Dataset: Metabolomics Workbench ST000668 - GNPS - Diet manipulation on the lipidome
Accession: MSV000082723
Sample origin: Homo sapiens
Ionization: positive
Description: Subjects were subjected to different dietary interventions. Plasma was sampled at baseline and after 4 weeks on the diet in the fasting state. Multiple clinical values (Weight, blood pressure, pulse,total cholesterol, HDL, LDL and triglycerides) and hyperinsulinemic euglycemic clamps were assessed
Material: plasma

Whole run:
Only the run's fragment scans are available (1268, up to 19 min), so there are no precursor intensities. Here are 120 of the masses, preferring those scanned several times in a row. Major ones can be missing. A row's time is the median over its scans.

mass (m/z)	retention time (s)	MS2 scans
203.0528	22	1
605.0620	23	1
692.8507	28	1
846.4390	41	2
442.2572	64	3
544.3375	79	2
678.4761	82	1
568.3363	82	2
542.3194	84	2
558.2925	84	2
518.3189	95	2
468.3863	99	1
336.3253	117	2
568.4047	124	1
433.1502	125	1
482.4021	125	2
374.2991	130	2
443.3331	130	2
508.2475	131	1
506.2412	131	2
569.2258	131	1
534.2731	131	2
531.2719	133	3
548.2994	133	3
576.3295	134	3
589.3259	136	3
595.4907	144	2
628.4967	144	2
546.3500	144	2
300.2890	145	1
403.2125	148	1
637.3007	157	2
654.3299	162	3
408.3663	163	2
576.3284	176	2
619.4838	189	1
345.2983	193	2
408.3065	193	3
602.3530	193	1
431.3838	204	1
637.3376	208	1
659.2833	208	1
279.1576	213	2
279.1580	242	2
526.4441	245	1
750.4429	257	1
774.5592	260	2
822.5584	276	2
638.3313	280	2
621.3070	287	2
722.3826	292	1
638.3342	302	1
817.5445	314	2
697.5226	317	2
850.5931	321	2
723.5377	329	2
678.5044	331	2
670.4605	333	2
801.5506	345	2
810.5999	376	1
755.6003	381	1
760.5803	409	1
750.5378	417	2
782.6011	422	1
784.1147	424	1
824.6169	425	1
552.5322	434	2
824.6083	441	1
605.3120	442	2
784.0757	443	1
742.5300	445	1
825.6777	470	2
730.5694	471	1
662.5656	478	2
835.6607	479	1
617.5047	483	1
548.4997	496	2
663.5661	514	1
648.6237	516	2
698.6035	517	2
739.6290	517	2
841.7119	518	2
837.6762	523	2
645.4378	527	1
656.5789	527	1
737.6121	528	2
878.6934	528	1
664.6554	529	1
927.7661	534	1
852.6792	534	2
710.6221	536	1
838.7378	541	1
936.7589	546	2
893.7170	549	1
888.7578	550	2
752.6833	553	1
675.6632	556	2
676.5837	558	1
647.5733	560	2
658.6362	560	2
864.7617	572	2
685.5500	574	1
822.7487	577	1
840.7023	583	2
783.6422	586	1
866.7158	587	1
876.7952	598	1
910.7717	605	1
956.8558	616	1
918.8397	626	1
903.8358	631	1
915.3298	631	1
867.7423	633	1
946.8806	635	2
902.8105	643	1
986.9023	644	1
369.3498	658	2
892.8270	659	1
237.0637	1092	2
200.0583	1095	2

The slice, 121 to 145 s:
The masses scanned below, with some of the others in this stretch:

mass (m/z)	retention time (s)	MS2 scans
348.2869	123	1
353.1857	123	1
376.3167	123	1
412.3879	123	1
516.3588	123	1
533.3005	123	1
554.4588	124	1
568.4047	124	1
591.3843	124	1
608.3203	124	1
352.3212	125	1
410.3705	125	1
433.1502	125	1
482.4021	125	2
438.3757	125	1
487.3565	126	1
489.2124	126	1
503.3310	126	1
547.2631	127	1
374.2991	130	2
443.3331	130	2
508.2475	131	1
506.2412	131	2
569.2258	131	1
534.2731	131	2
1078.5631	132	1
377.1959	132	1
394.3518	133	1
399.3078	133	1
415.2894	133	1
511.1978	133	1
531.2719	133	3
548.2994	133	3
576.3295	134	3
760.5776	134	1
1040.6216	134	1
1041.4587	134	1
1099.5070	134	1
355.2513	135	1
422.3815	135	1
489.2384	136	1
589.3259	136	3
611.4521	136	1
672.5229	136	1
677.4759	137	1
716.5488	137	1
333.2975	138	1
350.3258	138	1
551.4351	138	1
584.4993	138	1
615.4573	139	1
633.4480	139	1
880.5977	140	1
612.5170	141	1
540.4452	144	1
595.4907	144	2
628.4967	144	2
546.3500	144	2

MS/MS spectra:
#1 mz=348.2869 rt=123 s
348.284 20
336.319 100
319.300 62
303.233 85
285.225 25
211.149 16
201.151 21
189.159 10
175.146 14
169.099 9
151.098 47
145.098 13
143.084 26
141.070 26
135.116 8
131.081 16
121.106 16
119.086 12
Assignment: Ion formula probably C22H38NO2+. Some main peaks are unassigned, so the spectrum may be mixed.

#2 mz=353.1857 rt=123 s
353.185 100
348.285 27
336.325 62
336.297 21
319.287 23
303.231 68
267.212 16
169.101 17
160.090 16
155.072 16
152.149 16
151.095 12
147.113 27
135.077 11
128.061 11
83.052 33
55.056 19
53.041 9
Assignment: Fragments with one fitting formula: 169.101 C13H13+, 147.113 C6H15N2O2+.

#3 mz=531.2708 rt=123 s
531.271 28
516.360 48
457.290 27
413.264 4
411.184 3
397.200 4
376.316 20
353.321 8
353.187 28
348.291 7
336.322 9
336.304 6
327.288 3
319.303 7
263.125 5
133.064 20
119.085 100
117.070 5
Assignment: Ion formula probably C33H39O6+. This ion alone may not settle the call.

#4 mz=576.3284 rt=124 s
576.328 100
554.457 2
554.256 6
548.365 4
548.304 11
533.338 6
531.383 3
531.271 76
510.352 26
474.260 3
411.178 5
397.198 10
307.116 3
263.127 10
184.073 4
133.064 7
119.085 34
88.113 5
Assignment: Losses from the precursor: C2H7N to 531.271. Fragments with one fitting formula: 119.085 C9H11+.

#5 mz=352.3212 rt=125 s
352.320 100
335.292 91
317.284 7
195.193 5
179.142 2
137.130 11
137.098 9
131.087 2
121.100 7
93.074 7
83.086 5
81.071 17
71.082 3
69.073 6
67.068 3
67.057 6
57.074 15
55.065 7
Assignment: Fragments with one fitting formula: 121.100 C9H13+, 83.086 C6H11+.

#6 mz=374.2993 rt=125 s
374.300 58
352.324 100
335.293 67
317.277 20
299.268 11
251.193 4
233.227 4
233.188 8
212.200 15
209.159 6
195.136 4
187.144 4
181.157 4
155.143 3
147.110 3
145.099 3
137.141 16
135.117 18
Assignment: Ion formula probably C22H41NNaO2+. This ion alone may not settle the call.

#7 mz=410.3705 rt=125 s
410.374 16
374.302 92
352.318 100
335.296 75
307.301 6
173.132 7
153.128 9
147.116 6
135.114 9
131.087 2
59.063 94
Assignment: Fragments with one fitting formula: 173.132 C13H17+, 147.116 C11H15+.

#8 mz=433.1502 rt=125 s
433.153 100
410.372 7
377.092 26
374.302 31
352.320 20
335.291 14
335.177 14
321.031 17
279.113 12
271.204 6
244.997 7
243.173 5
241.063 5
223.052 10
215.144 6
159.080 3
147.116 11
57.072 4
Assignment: Fragments with one fitting formula: 147.116 C11H15+.

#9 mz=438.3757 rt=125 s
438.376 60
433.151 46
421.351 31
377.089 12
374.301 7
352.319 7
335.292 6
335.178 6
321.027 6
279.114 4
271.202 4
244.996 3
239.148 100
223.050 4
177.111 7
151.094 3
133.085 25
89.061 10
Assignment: Ion C23H52NO6+, likely [M+NH4]+ of C23H48O6; structure open. Class: Organooxygen compounds.
Possible structures for C23H48O6 [M+NH4]+ (probability): 2-[2-[2-[2-(2-tridecoxyethoxy)ethoxy]ethoxy]ethoxy]ethanol, CCCCCCCCCCCCCOCCOCCOCCOCCOCCO 16% | CCCCCCCCCCCC(C)OCCOCCOCCOCCOCCO (in silico) 6% | not listed 78%
Assigned peaks: 239.148 C10H23O6+ | 335.292 C22H39O2+ | 352.319 C22H42NO2+ | 421.351 C23H49O6+ (NH3 lost) | 438.376 C23H52NO6+ (precursor)

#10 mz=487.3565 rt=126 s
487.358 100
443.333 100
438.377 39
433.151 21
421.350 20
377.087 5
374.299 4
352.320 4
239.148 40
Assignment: Ion C25H52NaO7+, likely [M+Na]+ of C25H52O7; structure open. This ion alone may not settle the call.
Assigned peaks: 239.148 C10H23O6+ | 421.350 C23H49O6+ (C2H3NaO lost) | 443.333 C23H48NaO6+ (C2H4O lost) | 487.358 C25H52NaO7+ (precursor)

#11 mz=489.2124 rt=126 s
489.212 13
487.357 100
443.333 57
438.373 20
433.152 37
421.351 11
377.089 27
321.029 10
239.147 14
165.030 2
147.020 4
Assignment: Ion formula probably C23H39O7P2+. This ion alone may not settle the call. Some main peaks are unassigned, so the spectrum may be mixed.

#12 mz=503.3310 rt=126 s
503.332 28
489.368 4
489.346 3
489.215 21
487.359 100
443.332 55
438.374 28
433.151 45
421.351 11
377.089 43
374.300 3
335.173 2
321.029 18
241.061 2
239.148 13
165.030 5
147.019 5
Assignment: Elutes with scan 10, and the two masses fit one molecule, C25H52O7, as [M+Na]+ there and [M+K]+ here. That would make the ion C25H52KO7+.

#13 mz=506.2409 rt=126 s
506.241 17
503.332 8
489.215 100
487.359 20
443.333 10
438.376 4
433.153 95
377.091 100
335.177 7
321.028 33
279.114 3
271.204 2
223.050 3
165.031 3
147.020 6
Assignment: Ion C23H42NO7P2+, likely [M+NH4]+ of C23H38O7P2; structure open.
Possible structures for C23H38O7P2 [M+NH4]+ (probability): CC(C)(C)c1cc(C(C)(C)C)c(OP2OCC3(CO2)COP(=O)(O)OC3)c(C(C)(C)C)c1 (in silico) 18% | not listed 82%
Assigned peaks: 147.020 C5H8O3P+ | 321.028 C11H15O7P2+ | 335.177 C19H28O3P+ | 377.091 C15H23O7P2+ | 433.153 C19H31O7P2+ (C4H11N lost) | 489.215 C23H39O7P2+ (NH3 lost) | 506.241 C23H42NO7P2+ (precursor)

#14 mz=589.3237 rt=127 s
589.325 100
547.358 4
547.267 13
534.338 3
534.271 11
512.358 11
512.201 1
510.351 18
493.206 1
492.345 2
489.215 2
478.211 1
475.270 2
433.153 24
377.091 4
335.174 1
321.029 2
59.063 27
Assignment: Ion formula probably C35H45N2O6+. This ion alone may not settle the call.

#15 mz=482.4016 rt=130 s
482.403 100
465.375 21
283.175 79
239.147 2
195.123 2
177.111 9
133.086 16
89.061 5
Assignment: Appears at about the same time as scan 10, and the two masses fit one molecule, C25H52O7, as [M+Na]+ there and [M+NH4]+ here. So this ion is probably C25H56NO7+.
Possible structures for C25H52O7 [M+NH4]+ (probability): CCCCCCCCCCCCCOCCOCCOCCOCCOCCOCCO 22% | CCCCCCCCCCCC(C)OCCOCCOCCOCCOCCOCCO (in silico) 10% | not listed 68%
Assigned peaks: 283.175 C12H27O7+ | 465.375 C25H53O7+ (NH3 lost) | 482.403 C25H56NO7+ (precursor)

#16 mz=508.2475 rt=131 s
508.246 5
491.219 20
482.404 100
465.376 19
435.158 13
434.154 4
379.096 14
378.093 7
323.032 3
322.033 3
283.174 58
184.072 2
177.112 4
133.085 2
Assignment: Ion formula probably C23H42NO7P2+. What was isolated is the M+2 isotope of that ion.

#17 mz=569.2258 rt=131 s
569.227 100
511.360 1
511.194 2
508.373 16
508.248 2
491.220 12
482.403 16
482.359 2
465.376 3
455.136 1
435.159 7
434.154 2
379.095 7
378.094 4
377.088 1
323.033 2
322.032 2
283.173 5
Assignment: Ion formula probably C33H38KO6+. This ion alone may not settle the call.

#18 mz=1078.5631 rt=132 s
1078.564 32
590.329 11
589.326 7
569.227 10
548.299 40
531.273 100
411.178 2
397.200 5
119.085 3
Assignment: Ion formula probably C66H80NO12+. This ion alone may not settle the call. Some main peaks are unassigned, so the spectrum may be mixed.

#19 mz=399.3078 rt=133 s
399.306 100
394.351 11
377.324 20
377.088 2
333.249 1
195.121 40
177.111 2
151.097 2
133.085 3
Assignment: Ion formula probably C21H44NaO5+. A better scan would help confirm this.
Assigned peaks: 151.097 C6H15O4+ | 195.121 C8H19O5+ | 399.306 C21H44NaO5+ (precursor)

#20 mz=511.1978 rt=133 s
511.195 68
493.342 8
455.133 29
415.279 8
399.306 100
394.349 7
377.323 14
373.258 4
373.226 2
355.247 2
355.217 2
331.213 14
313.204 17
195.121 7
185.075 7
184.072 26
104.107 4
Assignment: Elutes with scan 13, and together they fit one molecule, C23H38O7P2, as [M+NH4]+ there and [M+Na]+ here. The ion is then C23H38NaO7P2+.

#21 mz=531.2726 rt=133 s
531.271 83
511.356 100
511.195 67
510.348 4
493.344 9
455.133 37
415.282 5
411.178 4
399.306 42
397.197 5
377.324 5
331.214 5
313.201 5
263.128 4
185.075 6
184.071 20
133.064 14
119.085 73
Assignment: Ion formula probably C33H39O6+. This ion alone may not settle the call.

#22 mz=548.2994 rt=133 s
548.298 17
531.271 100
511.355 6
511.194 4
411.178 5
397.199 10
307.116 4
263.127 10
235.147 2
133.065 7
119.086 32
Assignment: Ion C33H42NO6+, likely [M+NH4]+ of C33H38O6; structure open.
Assigned peaks: 119.086 C9H11+ | 133.065 C9H9O+ | 263.127 C15H19O4+ | 397.199 C24H29O5+ | 411.178 C24H27O6+ | 531.271 C33H39O6+ (NH3 lost) | 548.298 C33H42NO6+ (precursor)

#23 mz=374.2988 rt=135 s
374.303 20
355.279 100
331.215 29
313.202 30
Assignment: Ion formula probably C22H41NNaO2+. This ion alone may not settle the call. Some main peaks are unassigned, so the spectrum may be mixed.

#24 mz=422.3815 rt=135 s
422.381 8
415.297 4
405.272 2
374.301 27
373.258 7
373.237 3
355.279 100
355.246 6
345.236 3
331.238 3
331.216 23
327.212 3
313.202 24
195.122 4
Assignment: Ion formula probably C23H52NO5+. A better scan would help confirm this. Some main peaks are unassigned, so the spectrum may be mixed.

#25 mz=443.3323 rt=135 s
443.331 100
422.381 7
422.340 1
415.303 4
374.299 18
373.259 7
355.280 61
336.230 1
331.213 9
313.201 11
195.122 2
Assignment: Ion formula probably C23H48NaO6+. A better scan would help confirm this.
Assigned peaks: 355.280 C19H40NaO4+ (C4H8O2 lost) | 415.303 C21H44NaO6+ (C2H4 lost) | 443.331 C23H48NaO6+ (precursor)

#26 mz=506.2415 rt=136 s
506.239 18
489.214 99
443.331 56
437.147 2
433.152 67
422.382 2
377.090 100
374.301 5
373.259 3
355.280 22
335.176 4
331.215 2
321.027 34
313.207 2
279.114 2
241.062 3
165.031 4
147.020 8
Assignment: Ion C23H42NO7P2+, likely [M+NH4]+ of C23H38O7P2; structure open.
Possible structures for C23H38O7P2 [M+NH4]+ (probability): CC(C)(C)c1cc(C(C)(C)C)c(OP2OCC3(CO2)COP(=O)(O)OC3)c(C(C)(C)C)c1 (in silico) 18% | not listed 82%
Assigned peaks: 147.020 C5H8O3P+ | 165.031 C5H10O4P+ | 321.027 C11H15O7P2+ | 377.090 C15H23O7P2+ | 433.152 C19H31O7P2+ (C4H11N lost) | 489.214 C23H39O7P2+ (NH3 lost) | 506.239 C23H42NO7P2+ (precursor)

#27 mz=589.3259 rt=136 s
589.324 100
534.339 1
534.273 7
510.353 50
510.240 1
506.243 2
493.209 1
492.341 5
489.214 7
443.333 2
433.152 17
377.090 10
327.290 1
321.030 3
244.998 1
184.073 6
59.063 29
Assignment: Ion formula probably C35H45N2O6+. This ion alone may not settle the call.

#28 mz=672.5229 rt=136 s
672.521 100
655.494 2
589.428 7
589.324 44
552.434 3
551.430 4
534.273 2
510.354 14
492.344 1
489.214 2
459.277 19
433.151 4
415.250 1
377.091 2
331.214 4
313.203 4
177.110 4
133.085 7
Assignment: Ion formula probably C34H74NO11+. A better scan would help confirm this.

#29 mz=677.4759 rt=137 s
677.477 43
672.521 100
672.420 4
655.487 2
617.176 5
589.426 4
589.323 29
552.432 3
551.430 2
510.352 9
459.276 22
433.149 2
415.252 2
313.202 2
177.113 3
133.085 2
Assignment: Ion formula probably C34H70NaO11+. This ion alone may not settle the call. Some main peaks are unassigned, so the spectrum may be mixed.

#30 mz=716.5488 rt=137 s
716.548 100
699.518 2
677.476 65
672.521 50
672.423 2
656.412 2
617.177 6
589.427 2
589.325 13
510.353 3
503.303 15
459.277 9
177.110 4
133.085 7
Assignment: Ion formula probably C36H78NO12+. A better scan would help confirm this.

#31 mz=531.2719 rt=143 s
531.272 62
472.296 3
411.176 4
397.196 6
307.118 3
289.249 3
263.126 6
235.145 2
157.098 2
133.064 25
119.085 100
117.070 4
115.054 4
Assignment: Appears at about the same time as scan 22, and together they fit one molecule, C33H38O6, as [M+NH4]+ there and [M+H]+ here. So this ion is probably C33H39O6+.
Assigned peaks: 117.070 C9H9+ | 119.085 C9H11+ | 133.064 C9H9O+ | 263.126 C15H19O4+ | 397.196 C31H25+ | 531.272 C33H39O6+ (precursor)

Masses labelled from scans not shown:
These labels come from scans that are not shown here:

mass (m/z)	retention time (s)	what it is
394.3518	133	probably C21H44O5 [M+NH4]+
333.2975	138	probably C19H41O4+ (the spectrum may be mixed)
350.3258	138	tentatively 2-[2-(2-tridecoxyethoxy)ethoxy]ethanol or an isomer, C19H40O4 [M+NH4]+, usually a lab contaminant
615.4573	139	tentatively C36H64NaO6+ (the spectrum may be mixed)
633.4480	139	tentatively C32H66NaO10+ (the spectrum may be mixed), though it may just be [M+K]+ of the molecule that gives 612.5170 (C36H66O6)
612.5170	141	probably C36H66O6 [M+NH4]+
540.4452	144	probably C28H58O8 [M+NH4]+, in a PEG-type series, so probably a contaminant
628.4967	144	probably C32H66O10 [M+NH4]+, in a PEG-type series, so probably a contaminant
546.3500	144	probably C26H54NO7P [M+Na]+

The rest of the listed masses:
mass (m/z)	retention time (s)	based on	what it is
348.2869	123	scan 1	tentatively C22H38NO2+ (the spectrum may be mixed)
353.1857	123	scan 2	not assigned
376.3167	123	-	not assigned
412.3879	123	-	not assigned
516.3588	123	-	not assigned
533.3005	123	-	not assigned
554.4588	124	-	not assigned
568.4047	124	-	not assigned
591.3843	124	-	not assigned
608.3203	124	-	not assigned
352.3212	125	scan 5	not assigned
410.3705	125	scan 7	not assigned
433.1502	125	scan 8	not assigned
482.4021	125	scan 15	probably C25H52O7 [M+NH4]+, in a PEG-type series, so probably a contaminant
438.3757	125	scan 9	probably C23H48O6 [M+NH4]+, in a PEG-type series, so probably a contaminant
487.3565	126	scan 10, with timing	probably [M+Na]+ of the molecule that gives 482.4021 (C25H52O7), in a PEG-type series, so probably a contaminant
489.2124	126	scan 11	tentatively C23H39O7P2+ (the spectrum may be mixed)
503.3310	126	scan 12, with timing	probably [M+K]+ of the molecule that gives 482.4021 (C25H52O7), in a PEG-type series, so probably a contaminant
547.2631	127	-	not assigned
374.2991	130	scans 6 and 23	tentatively C22H41NNaO2+
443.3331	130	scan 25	tentatively C23H48NaO6+
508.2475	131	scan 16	perhaps an isotope peak of C23H42NO7P2+
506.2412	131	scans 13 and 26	probably C23H38O7P2 [M+NH4]+
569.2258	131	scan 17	tentatively C33H38KO6+
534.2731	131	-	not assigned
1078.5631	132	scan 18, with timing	probably [2M+NH4]+ of the molecule that gives 548.2994 (C33H38O6)
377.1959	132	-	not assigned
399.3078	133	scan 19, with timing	probably [M+Na]+ of the molecule that gives 394.3518 (C21H44O5)
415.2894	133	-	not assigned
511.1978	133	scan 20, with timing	probably [M+Na]+ of the molecule that gives 506.2412 (C23H38O7P2)
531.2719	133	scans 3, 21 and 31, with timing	probably [M+H]+ of the molecule that gives 548.2994 (C33H38O6)
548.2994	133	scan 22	probably C33H38O6 [M+NH4]+
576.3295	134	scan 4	not assigned
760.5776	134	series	likely a PEG-type polymer or detergent, one of a series with steps of C2H4O
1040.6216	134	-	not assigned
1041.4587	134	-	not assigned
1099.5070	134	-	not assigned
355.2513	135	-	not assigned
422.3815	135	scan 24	tentatively C23H52NO5+ (the spectrum may be mixed)
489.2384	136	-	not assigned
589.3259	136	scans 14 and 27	tentatively C35H45N2O6+
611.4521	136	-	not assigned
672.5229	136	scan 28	tentatively C34H74NO11+, in a PEG-type series, so probably a contaminant
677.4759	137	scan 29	tentatively C34H70NaO11+ (the spectrum may be mixed)
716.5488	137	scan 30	tentatively C36H78NO12+, in a PEG-type series, so probably a contaminant
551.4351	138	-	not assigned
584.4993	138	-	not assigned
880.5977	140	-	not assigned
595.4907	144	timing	probably [M+H]+ of the molecule that gives 612.5170 (C36H66O6)

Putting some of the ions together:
- At 125 s, 3 masses probably come from one molecule, C25H52O7, in a PEG-type series, so probably a contaminant: 482.4021 [M+NH4]+, 487.3565 [M+Na]+ and 503.3310 [M+K]+.
- At 131 s, 2 masses probably come from one molecule, C23H38O7P2: 506.2412 [M+NH4]+ and 511.1978 [M+Na]+.
- At 133 s, 2 masses probably come from one molecule, C21H44O5: 394.3518 [M+NH4]+ and 399.3078 [M+Na]+.
- At 133 s, 3 masses probably come from one molecule, C33H38O6: 548.2994 [M+NH4]+, 531.2719 [M+H]+ and 1078.5631 [2M+NH4]+.
- At 141 s, 2 masses probably come from one molecule, C36H66O6: 612.5170 [M+NH4]+ and 595.4907 [M+H]+.